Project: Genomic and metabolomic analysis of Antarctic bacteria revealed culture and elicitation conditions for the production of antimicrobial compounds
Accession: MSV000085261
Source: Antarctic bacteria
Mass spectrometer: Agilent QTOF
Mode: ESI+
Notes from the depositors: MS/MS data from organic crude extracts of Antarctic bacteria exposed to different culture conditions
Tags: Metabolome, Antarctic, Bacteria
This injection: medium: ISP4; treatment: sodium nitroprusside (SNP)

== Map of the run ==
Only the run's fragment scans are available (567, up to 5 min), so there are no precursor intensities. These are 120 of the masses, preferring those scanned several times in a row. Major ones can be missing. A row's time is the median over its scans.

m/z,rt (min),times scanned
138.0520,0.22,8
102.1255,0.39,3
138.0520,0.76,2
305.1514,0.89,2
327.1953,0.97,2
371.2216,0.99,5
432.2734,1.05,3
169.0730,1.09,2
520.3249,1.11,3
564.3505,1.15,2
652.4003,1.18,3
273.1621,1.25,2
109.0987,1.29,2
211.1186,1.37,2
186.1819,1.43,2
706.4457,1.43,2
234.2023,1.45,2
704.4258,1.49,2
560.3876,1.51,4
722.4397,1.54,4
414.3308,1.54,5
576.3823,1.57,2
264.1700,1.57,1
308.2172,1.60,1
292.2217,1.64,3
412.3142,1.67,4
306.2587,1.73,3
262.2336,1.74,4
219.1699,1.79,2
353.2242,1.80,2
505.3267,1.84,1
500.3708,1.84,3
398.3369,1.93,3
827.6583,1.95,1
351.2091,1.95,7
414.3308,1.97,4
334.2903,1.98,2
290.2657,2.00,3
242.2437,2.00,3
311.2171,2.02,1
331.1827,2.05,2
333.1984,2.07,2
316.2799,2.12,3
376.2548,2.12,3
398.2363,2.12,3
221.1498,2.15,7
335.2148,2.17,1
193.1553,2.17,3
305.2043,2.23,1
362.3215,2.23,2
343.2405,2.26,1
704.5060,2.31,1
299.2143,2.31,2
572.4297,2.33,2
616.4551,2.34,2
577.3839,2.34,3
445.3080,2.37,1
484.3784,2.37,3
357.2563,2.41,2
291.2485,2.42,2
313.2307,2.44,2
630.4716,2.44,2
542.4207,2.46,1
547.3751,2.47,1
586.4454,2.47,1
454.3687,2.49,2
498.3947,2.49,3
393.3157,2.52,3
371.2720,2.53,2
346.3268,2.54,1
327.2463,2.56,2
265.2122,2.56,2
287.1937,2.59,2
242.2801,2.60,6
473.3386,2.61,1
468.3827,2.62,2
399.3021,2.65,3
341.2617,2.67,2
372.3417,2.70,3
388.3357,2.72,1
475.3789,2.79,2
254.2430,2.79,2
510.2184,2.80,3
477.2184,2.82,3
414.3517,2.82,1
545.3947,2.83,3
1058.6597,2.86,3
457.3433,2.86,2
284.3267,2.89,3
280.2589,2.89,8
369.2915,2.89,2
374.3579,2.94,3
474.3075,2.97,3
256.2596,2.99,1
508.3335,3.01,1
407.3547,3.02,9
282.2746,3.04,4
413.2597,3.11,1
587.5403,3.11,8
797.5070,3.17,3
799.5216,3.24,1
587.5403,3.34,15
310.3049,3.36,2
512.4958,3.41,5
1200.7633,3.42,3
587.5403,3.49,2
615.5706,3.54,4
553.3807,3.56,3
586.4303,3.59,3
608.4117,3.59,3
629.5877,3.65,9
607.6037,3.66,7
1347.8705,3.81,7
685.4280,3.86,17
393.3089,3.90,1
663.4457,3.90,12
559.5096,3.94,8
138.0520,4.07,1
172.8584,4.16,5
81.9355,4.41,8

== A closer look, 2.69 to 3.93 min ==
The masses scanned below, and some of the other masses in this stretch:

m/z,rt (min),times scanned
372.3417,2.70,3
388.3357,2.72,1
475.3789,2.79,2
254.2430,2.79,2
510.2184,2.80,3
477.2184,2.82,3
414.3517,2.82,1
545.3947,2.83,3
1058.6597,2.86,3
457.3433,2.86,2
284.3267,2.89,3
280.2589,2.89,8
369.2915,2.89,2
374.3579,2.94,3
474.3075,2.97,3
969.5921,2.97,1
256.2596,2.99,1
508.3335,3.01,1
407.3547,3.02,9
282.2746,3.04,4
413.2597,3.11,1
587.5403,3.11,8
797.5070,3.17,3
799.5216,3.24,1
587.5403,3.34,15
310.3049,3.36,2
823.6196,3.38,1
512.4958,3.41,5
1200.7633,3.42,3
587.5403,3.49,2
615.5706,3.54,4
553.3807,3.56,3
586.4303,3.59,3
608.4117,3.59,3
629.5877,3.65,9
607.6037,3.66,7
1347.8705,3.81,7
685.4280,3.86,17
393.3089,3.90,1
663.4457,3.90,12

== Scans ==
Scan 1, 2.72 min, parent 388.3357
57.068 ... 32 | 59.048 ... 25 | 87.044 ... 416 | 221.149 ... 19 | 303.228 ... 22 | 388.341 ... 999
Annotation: Small ions: 87.044 C4H7O2+, 59.048 C3H7O+, 57.068 C4H9+. No formula scored well. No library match.

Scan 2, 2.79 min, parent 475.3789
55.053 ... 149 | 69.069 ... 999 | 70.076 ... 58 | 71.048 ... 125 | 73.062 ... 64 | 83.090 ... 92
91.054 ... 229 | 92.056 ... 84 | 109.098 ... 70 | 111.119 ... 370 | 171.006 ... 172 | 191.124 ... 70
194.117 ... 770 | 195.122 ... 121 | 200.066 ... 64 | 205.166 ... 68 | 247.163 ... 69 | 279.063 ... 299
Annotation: Small ions: 69.069 C5H9+, 55.053 C4H7+. No formula scored well. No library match.

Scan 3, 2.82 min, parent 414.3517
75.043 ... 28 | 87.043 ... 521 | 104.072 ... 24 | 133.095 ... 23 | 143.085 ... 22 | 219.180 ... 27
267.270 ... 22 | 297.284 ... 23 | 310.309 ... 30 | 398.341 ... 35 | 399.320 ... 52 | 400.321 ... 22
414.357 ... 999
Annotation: Small ions: 87.043 C4H7O2+, 75.043 C3H7O2+. No formula scored well. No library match.

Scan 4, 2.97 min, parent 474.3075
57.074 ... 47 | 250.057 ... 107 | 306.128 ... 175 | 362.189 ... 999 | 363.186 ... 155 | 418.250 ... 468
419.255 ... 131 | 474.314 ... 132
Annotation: Ion formula probably C28H45NO3P+. (p = 0.53).
Ranked candidates for C28H44NO3P [M+H]+:
0.13 CC(C)(C)c1ccc(OP(N)(=O)Oc2ccc(C(C)(C)C)cc2C(C)(C)C)c(C(C)(C)C)c1 (in silico)
0.87 other
Peak formulas, by exact mass:
474.314: C28H45NO3P+ precursor
418.250: C24H37NO3P+
362.189: C20H29NO3P+

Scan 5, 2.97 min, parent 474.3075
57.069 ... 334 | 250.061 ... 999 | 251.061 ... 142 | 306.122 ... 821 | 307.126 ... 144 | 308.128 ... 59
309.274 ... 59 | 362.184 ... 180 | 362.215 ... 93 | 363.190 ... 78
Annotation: C28H45NO3P+; most likely C28H44NO3P as [M+H]+. No structure assigned. (p = 0.75). Likely class: Benzene and substituted derivatives.
Ranked candidates for C28H44NO3P [M+H]+:
0.18 CC(C)(C)c1ccc(OP(N)(=O)Oc2ccc(C(C)(C)C)cc2C(C)(C)C)c(C(C)(C)C)c1 (in silico)
0.82 other
Peak formulas, by exact mass:
362.184: C20H29NO3P+
306.122: C16H21NO3P+
250.061: C12H13NO3P+
57.069: C4H9+

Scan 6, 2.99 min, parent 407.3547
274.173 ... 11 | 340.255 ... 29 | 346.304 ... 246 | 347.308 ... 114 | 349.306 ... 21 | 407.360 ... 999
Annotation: Ion formula probably C23H48N2NaO2+. This ion alone may not settle the call. (p = 0.78).
Peak formulas, by exact mass:
407.360: C23H48N2NaO2+ precursor
349.306: C21H42NaO2+
346.304: C21H41NNaO+

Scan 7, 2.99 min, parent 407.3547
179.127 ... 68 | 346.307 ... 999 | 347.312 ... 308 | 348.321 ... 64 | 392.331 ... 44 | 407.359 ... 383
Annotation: Ion formula probably C23H48N2NaO2+. This ion alone may not settle the call. (p = 0.72).
Peak formulas, by exact mass:
407.359: C23H48N2NaO2+ precursor
346.307: C21H41NNaO+

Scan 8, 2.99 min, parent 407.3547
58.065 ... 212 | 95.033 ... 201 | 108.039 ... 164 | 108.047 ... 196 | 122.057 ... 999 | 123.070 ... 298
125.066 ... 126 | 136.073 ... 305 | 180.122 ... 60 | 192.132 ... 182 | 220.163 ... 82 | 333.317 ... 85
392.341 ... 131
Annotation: Ion formula probably C23H48N2NaO2+. This ion alone may not settle the call. (p = 0.62).
Peak formulas, by exact mass:
333.317: C23H41O+
136.073: C6H11NNaO+
122.057: C5H9NNaO+
58.065: C3H8N+

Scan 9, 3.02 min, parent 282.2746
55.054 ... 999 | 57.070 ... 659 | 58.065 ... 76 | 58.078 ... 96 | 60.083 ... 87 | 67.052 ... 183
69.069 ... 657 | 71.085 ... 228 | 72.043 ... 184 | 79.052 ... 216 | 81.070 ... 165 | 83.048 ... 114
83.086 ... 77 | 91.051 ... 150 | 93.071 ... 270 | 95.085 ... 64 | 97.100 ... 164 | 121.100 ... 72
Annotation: Small ions: 81.070 C6H9+, 72.043 C3H6NO+, 71.085 C5H11+, 69.069 C5H9+, 58.065 C3H8N+, 57.070 C4H9+, 55.054 C4H7+. No formula scored well. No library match.

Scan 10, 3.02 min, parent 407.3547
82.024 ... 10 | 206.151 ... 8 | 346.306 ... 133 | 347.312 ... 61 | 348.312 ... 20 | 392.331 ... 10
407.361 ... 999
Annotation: Ion formula probably C23H48N2NaO2+. This ion alone may not settle the call. (p = 0.63).
Peak formulas, by exact mass:
407.361: C23H48N2NaO2+ precursor
346.306: C21H41NNaO+

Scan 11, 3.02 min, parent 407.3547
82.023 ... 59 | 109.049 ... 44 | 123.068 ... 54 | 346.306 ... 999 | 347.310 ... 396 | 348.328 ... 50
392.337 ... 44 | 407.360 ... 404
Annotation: Ion formula probably C23H48N2NaO2+. This ion alone may not settle the call. (p = 0.63).
Peak formulas, by exact mass:
407.360: C23H48N2NaO2+ precursor
348.328: C23H42NO+
346.306: C21H41NNaO+

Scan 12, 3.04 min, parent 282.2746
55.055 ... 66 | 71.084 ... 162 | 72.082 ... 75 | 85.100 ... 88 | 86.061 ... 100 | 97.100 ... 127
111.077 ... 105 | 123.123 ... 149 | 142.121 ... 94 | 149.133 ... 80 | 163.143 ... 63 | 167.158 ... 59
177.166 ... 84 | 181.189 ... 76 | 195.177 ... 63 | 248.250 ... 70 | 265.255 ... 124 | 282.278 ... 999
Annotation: Small ions: 97.100 C7H13+, 71.084 C5H11+, 55.055 C4H7+. No formula scored well. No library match.

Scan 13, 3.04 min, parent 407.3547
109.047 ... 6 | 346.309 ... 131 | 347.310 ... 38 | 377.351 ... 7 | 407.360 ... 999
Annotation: Ion formula probably C23H48N2NaO2+. This ion alone may not settle the call. (p = 0.62).
Peak formulas, by exact mass:
407.360: C23H48N2NaO2+ precursor
377.351: C22H46N2NaO+
346.309: C21H41NNaO+

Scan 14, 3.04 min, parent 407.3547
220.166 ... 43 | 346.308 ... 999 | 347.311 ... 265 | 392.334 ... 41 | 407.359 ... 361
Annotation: Ion formula probably C23H48N2NaO2+. This ion alone may not settle the call. (p = 0.64).
Peak formulas, by exact mass:
407.359: C23H48N2NaO2+ precursor
346.308: C21H41NNaO+
220.166: C12H23NNaO+

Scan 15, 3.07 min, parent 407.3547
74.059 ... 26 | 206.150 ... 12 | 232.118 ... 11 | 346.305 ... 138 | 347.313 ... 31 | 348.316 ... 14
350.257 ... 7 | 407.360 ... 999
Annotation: Ion formula probably C23H48N2NaO2+. This ion alone may not settle the call. (p = 0.55).
Peak formulas, by exact mass:
407.360: C23H48N2NaO2+ precursor
346.305: C21H41NNaO+
206.150: C11H21NNaO+
74.059: C3H8NO+

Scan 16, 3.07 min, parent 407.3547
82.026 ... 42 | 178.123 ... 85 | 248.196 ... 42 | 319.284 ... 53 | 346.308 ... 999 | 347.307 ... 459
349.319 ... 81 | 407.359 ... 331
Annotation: Ion formula probably C23H48N2NaO2+. This ion alone may not settle the call. (p = 0.52).
Peak formulas, by exact mass:
407.359: C23H48N2NaO2+ precursor
346.308: C21H41NNaO+
248.196: C14H27NNaO+
82.026: C2H5NNaO+

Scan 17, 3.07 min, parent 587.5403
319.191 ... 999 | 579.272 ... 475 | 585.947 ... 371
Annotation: Ion formula probably C36H72N2NaO2+. This ion alone may not settle the call.

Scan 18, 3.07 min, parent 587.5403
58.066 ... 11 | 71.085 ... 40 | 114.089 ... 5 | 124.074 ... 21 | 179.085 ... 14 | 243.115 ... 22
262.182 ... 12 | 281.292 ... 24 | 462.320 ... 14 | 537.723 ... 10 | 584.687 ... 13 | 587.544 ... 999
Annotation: C36H72N2NaO2+; most likely C36H72N2O2 as [M+Na]+. No structure assigned. This ion alone may not settle the call. (p = 0.82).
Peak formulas, by exact mass:
587.544: C36H72N2NaO2+ precursor
281.292: C18H37N2+
114.089: C6H12NO+
71.085: C5H11+
58.066: C3H8N+

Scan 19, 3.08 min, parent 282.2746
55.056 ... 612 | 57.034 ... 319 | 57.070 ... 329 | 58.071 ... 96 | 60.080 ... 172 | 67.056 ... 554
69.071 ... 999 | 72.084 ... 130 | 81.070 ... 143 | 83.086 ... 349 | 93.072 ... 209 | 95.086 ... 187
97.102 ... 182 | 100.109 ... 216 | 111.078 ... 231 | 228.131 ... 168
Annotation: Small ions: 81.070 C6H9+, 69.071 C5H9+, 60.080 C3H10N+, 57.070 C4H9+, 57.034 C3H5O+. No formula scored well. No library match.

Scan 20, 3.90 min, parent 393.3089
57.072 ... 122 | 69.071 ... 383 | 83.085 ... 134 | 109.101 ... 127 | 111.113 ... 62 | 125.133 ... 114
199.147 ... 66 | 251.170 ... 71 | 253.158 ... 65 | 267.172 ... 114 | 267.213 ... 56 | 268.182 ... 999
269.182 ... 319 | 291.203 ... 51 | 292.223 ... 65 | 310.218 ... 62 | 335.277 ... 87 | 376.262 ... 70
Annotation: Ion formula probably C28H41O+. (p = 0.78).
Peak formulas, by exact mass:
267.213: C20H27+
267.172: C19H23O+
253.158: C18H21O+
199.147: C15H19+
125.133: C9H17+
109.101: C8H13+
83.085: C6H11+
69.071: C5H9+

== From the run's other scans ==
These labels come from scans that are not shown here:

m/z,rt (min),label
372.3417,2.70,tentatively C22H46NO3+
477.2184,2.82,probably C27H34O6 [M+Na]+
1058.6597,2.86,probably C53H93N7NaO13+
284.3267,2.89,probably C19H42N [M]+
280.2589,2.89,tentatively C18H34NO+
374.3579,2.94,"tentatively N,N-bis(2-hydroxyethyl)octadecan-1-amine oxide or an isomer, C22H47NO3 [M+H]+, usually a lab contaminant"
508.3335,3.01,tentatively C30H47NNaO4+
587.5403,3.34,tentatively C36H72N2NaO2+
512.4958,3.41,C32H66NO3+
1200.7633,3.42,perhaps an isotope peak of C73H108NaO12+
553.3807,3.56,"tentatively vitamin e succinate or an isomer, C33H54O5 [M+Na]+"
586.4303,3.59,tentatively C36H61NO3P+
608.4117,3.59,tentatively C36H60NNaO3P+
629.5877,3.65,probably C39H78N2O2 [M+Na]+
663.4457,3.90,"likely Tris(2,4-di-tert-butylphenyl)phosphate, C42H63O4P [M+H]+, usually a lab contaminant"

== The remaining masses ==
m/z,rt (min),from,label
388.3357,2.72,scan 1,unlabelled
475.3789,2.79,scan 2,unlabelled
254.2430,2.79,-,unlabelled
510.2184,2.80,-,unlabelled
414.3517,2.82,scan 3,unlabelled
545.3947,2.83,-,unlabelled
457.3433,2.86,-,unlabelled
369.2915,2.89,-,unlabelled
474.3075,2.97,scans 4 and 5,probably C28H44NO3P [M+H]+
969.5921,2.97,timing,probably [2M+Na]+ of the molecule that gives 474.3075 (C28H44NO3P)
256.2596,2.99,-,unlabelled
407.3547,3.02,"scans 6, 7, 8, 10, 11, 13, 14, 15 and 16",tentatively C23H48N2NaO2+
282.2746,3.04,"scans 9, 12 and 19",unlabelled
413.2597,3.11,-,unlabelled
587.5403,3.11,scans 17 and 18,probably C36H72N2O2 [M+Na]+
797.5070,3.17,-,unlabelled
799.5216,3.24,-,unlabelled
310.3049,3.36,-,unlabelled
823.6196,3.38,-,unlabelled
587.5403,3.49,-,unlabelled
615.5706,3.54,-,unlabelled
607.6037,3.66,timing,probably [M+H]+ of the molecule that gives 629.5877 (C39H78N2O2)
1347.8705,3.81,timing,"probably [2M+Na]+ of the molecule that gives 663.4457 (likely Tris(2,4-di-tert-butylphenyl)phosphate), usually a lab contaminant"
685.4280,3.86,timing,"probably [M+Na]+ of the molecule that gives 663.4457 (likely Tris(2,4-di-tert-butylphenyl)phosphate), usually a lab contaminant"
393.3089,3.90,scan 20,tentatively C28H41O+

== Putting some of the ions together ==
- At 2.97 min, 2 masses probably come from one molecule, C28H44NO3P: 474.3075 [M+H]+ and 969.5921 [2M+Na]+.
- At 3.65 min, 2 masses probably come from one molecule, C39H78N2O2: 629.5877 [M+Na]+ and 607.6037 [M+H]+.
- At 3.90 min, 3 masses probably come from one molecule, likely Tris(2,4-di-tert-butylphenyl)phosphate (C42H63O4P), usually a lab contaminant: 663.4457 [M+H]+, 685.4280 [M+Na]+ and 1347.8705 [2M+Na]+.